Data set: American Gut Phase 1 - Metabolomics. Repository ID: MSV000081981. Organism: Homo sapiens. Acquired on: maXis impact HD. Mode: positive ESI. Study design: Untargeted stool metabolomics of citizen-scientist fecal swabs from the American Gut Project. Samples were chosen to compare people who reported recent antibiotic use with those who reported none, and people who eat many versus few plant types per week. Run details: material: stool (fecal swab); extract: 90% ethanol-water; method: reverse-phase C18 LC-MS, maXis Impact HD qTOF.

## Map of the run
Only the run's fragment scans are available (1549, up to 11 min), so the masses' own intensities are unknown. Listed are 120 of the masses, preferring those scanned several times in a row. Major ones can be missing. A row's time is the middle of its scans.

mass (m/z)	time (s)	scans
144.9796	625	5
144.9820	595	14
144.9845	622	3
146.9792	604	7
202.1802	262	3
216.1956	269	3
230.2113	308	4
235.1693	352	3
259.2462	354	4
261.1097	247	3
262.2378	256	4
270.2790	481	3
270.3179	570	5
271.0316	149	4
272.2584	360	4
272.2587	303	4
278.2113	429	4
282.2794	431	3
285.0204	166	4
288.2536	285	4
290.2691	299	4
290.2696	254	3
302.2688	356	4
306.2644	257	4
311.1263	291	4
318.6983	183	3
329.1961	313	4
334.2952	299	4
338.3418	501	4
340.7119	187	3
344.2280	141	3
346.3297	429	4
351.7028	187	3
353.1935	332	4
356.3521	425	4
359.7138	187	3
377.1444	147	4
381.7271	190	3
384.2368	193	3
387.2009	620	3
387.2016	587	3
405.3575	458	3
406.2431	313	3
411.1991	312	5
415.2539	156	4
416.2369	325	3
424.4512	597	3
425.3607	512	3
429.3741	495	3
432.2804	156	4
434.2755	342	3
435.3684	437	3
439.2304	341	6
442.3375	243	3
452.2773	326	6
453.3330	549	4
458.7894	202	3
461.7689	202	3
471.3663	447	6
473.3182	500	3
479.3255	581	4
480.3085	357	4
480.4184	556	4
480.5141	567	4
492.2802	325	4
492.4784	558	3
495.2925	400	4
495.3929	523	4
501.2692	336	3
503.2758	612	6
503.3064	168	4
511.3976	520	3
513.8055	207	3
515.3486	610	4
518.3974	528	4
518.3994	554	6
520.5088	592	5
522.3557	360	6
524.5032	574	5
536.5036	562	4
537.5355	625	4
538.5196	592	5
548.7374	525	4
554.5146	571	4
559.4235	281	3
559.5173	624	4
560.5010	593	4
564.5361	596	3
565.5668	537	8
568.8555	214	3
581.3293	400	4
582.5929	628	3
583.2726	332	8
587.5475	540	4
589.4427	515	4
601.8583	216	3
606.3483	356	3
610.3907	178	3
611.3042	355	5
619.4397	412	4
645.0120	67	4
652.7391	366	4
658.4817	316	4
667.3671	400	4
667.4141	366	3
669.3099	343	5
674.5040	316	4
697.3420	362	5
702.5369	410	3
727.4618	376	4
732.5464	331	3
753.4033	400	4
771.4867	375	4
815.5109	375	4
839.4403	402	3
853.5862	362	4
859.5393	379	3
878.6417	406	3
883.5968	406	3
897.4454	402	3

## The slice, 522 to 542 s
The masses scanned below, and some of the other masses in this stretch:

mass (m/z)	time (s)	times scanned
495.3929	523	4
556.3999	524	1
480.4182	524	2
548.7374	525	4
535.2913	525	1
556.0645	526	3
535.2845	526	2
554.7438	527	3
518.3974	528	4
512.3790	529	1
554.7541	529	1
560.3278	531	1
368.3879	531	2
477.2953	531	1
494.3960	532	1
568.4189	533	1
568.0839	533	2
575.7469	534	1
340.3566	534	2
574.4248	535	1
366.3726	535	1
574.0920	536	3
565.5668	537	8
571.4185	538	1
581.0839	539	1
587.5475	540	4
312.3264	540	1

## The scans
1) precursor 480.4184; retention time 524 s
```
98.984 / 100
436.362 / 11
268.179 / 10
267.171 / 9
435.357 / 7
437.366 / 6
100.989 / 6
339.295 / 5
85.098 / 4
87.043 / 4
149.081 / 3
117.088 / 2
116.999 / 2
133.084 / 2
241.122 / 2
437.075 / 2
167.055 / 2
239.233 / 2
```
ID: C26H59NO4P+; most likely C26H55O4P as [M+NH4]+. No structure assigned. Estimated probability 0.78. Likely class: Organic phosphoric acids and derivatives.
Peak assignments:
  98.984: H4O4P+
  267.171: C12H28O4P+
  435.357: C24H52O4P+ (C2H7N lost)

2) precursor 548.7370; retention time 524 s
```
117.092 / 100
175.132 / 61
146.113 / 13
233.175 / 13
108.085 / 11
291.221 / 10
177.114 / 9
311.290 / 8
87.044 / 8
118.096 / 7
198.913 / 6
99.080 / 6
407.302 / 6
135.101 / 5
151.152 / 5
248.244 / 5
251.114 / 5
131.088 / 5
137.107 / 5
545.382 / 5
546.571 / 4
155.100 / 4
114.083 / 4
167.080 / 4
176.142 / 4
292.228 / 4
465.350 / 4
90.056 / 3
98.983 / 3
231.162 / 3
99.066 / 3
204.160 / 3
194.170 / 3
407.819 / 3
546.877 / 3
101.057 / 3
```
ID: Low-mass fragments fit 135.101 C6H15O3+, 117.092 C6H13O2+, 87.044 C4H7O2+. No formula scored well. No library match.

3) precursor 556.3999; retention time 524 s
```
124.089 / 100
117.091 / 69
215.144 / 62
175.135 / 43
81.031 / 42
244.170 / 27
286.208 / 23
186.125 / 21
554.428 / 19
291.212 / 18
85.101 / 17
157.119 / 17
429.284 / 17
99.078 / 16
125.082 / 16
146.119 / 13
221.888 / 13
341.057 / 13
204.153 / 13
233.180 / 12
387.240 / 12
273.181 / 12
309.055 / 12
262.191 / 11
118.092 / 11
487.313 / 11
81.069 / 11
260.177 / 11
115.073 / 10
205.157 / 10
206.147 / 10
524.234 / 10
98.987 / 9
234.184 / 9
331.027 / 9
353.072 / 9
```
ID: Low-mass fragments fit 85.101 C6H13+, 81.069 C6H9+. No formula scored well. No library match.

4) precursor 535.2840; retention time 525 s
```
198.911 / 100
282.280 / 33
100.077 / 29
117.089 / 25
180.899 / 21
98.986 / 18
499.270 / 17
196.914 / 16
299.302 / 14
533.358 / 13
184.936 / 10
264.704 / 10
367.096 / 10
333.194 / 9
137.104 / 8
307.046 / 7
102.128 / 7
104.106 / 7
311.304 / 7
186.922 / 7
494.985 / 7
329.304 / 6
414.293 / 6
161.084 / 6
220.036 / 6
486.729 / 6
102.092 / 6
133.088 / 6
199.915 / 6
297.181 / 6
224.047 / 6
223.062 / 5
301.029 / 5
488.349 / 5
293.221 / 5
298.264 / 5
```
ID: Low-mass fragments fit 102.128 C6H16N+, 102.092 C5H12NO+. No formula scored well. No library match.

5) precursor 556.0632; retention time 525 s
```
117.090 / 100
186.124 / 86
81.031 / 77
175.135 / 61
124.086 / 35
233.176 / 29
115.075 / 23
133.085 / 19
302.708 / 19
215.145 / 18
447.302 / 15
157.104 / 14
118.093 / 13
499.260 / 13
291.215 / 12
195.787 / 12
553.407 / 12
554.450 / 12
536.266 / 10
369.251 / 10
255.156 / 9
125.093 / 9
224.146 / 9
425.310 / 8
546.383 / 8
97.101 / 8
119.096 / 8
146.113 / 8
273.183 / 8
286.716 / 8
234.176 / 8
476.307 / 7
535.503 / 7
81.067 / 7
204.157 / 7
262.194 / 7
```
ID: Low-mass fragments fit 124.086 C6H10N3+, 97.101 C7H13+. No formula scored well. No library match.

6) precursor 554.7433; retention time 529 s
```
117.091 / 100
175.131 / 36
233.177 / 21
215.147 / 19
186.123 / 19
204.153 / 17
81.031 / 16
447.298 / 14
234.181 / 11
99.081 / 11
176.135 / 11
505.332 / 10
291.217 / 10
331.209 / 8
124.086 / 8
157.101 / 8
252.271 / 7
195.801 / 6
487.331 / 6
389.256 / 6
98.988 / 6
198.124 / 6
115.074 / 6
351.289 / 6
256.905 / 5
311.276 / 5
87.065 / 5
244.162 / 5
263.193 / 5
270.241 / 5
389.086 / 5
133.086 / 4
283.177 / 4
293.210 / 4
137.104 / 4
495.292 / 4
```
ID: Low-mass fragments fit 157.101 C12H13+, 117.091 C6H13O2+, 99.081 C6H11O+. No formula scored well. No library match.

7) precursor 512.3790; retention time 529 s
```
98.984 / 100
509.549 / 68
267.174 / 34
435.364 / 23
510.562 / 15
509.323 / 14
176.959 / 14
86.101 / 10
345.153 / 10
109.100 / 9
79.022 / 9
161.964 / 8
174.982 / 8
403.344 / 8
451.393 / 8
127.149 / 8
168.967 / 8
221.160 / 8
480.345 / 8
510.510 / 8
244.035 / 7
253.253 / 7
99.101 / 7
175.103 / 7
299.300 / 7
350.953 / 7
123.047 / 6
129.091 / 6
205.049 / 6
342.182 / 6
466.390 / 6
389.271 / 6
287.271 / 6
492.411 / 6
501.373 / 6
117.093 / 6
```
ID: Low-mass fragments fit 129.091 C7H13O2+, 127.149 C9H19+, 109.100 C8H13+. No formula scored well. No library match.

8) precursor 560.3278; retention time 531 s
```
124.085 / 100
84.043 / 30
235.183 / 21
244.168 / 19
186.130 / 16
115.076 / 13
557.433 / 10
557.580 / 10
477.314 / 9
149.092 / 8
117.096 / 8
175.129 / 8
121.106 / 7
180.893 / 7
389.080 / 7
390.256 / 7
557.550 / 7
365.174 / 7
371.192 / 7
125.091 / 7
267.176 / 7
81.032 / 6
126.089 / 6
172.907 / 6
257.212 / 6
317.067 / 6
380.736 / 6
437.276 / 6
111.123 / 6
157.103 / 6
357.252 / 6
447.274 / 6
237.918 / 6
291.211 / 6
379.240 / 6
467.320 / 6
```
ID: Low-mass fragments fit 149.092 C5H13N2O3+, 84.043 C4H6NO+. Commonly read as 84.043 (glutamate or glutamine fragment), though other structures fit. No formula scored well. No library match.

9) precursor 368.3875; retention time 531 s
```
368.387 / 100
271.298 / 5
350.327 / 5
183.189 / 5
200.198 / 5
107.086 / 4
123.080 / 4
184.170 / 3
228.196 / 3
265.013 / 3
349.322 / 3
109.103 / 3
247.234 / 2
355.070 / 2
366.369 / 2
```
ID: Ion formula probably C24H50NO+. This scan alone may not settle the call.

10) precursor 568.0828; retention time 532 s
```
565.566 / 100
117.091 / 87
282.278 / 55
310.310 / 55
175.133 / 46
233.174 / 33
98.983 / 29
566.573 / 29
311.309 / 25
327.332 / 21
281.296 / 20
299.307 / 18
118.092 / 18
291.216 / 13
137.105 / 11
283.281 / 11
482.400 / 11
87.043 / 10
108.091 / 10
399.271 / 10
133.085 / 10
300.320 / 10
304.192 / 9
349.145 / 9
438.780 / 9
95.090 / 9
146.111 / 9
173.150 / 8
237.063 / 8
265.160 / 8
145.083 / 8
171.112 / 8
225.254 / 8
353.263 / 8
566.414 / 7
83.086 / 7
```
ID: Low-mass fragments fit 87.043 C4H7O2+, 83.086 C6H11+. No formula scored well. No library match.

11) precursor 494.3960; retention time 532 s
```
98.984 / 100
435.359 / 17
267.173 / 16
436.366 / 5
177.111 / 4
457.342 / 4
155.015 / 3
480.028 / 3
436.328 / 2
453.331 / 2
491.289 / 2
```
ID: Ion formula probably C26H57NO5P+. This scan alone may not settle the call. Estimated probability 0.78.
Peak assignments:
  98.984: H4O4P+
  435.359: C24H52O4P+ (C2H5NO lost)

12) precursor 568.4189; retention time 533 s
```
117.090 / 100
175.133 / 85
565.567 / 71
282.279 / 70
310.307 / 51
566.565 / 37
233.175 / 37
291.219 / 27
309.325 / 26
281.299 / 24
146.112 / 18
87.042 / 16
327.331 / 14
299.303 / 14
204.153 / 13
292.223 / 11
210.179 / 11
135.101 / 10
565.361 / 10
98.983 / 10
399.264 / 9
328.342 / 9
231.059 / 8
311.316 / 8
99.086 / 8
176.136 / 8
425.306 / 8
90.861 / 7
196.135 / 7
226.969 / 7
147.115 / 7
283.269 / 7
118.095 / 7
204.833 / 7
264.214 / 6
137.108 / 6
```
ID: Low-mass fragments fit 137.108 C8H13N2+, 135.101 C6H15O3+. No formula scored well. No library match.

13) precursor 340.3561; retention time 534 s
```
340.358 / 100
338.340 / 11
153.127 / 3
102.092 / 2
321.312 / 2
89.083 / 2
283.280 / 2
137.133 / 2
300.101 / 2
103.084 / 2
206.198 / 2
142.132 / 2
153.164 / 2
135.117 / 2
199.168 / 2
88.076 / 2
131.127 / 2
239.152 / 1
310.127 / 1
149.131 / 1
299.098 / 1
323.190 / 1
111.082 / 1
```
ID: Ion formula probably C22H46NO+. This scan alone may not settle the call.

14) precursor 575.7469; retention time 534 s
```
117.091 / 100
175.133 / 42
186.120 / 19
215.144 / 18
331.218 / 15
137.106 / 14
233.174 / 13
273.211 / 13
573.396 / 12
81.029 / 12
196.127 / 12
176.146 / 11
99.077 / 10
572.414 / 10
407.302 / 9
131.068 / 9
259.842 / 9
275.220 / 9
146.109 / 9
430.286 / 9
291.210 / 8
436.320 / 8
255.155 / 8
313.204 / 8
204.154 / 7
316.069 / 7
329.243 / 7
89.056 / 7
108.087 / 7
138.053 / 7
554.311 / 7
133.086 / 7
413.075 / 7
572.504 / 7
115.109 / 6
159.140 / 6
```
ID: Low-mass fragments fit 117.091 C6H13O2+. No formula scored well. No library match.

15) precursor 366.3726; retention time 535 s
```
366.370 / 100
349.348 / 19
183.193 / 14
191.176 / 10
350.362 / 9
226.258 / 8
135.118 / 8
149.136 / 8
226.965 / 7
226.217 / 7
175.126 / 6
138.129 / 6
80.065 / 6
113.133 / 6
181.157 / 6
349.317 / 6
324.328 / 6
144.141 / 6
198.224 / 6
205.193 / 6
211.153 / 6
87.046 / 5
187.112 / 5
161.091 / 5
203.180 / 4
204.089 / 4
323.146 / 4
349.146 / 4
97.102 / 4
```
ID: Ion formula probably C24H48NO+. This scan alone may not settle the call.

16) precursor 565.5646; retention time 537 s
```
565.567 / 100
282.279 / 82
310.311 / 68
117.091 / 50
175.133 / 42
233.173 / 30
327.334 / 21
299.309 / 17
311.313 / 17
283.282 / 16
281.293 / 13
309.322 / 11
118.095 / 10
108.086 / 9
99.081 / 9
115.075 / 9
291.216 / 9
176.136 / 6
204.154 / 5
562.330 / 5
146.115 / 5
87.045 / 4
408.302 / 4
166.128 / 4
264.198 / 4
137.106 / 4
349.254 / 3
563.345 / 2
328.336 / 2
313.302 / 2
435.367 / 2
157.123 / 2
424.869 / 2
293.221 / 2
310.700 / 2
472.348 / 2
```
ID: Likely N-[2-(hexadecanoylamino)ethyl]octadecanamide, CCCCCCCCCCCCCCCCCC(=O)NCCNC(=O)CCCCCCCCCCCCCCC or a close isomer (C36H72N2O2, [M+H]+). Estimated probability 0.77. Likely class: Fatty Acyls.
Peak assignments:
  99.081: C6H11O+
  115.075: C6H11O2+
  117.091: C6H13O2+
  281.293: C18H37N2+
  282.279: C18H36NO+
  310.311: C20H40NO+
  565.567: C36H73N2O2+ (precursor)

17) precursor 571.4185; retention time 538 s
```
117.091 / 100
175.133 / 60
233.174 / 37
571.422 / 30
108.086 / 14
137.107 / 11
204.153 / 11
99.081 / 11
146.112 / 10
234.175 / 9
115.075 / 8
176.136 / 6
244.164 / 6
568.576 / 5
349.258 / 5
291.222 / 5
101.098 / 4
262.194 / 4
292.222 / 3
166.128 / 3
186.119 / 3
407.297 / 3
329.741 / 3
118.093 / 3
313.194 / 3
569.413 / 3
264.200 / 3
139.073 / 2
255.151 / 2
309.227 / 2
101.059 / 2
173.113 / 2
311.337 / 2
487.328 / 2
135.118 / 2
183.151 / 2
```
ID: Low-mass fragments fit 137.107 C8H13N2+, 99.081 C6H11O+. No formula scored well. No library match.

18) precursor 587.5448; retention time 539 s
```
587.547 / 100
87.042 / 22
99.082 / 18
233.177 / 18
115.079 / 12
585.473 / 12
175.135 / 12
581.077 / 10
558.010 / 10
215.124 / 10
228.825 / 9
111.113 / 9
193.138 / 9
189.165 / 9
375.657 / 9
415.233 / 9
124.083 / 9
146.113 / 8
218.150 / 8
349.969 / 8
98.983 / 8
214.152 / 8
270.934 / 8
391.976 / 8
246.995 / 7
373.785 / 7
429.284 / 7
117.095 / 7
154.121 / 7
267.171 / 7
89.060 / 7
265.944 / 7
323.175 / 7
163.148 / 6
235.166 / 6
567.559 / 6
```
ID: Elutes with scan 16, and together they fit one molecule, C36H72N2O2, as [M+H]+ there and [M+Na]+ here. So this ion is probably C36H72N2NaO2+.

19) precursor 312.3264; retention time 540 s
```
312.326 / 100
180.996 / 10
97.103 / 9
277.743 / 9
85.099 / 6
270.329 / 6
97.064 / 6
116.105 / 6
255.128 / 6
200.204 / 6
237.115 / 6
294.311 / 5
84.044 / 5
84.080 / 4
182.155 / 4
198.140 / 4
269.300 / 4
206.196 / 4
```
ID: Ion formula probably C20H42NO+. This scan alone may not settle the call.

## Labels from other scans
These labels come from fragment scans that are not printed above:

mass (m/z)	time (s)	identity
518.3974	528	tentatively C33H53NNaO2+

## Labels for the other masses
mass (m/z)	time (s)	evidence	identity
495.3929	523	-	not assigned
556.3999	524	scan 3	not assigned
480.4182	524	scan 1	probably C26H55O4P [M+NH4]+
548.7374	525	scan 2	not assigned
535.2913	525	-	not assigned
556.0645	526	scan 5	not assigned
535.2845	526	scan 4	not assigned
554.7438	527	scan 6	not assigned
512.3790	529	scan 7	not assigned
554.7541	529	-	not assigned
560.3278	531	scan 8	not assigned
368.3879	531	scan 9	tentatively C24H50NO+
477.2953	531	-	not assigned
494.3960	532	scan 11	tentatively C26H57NO5P+
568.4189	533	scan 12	not assigned
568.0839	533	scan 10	not assigned
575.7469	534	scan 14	not assigned
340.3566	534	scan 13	tentatively C22H46NO+
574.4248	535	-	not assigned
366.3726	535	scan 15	tentatively C24H48NO+
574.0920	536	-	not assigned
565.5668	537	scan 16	likely N-[2-(hexadecanoylamino)ethyl]octadecanamide or an isomer, C36H72N2O2 [M+H]+, usually a lab contaminant
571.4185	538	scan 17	not assigned
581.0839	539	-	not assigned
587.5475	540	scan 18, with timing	probably [M+Na]+ of the molecule that gives 565.5668 (likely N-[2-(hexadecanoylamino)ethyl]octadecanamide or an isomer), usually a lab contaminant
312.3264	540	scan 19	tentatively C20H42NO+

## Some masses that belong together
- At 537 s, 2 masses probably come from one molecule, likely N-[2-(hexadecanoylamino)ethyl]octadecanamide or an isomer (C36H72N2O2), usually a lab contaminant: 565.5668 [M+H]+ and 587.5475 [M+Na]+.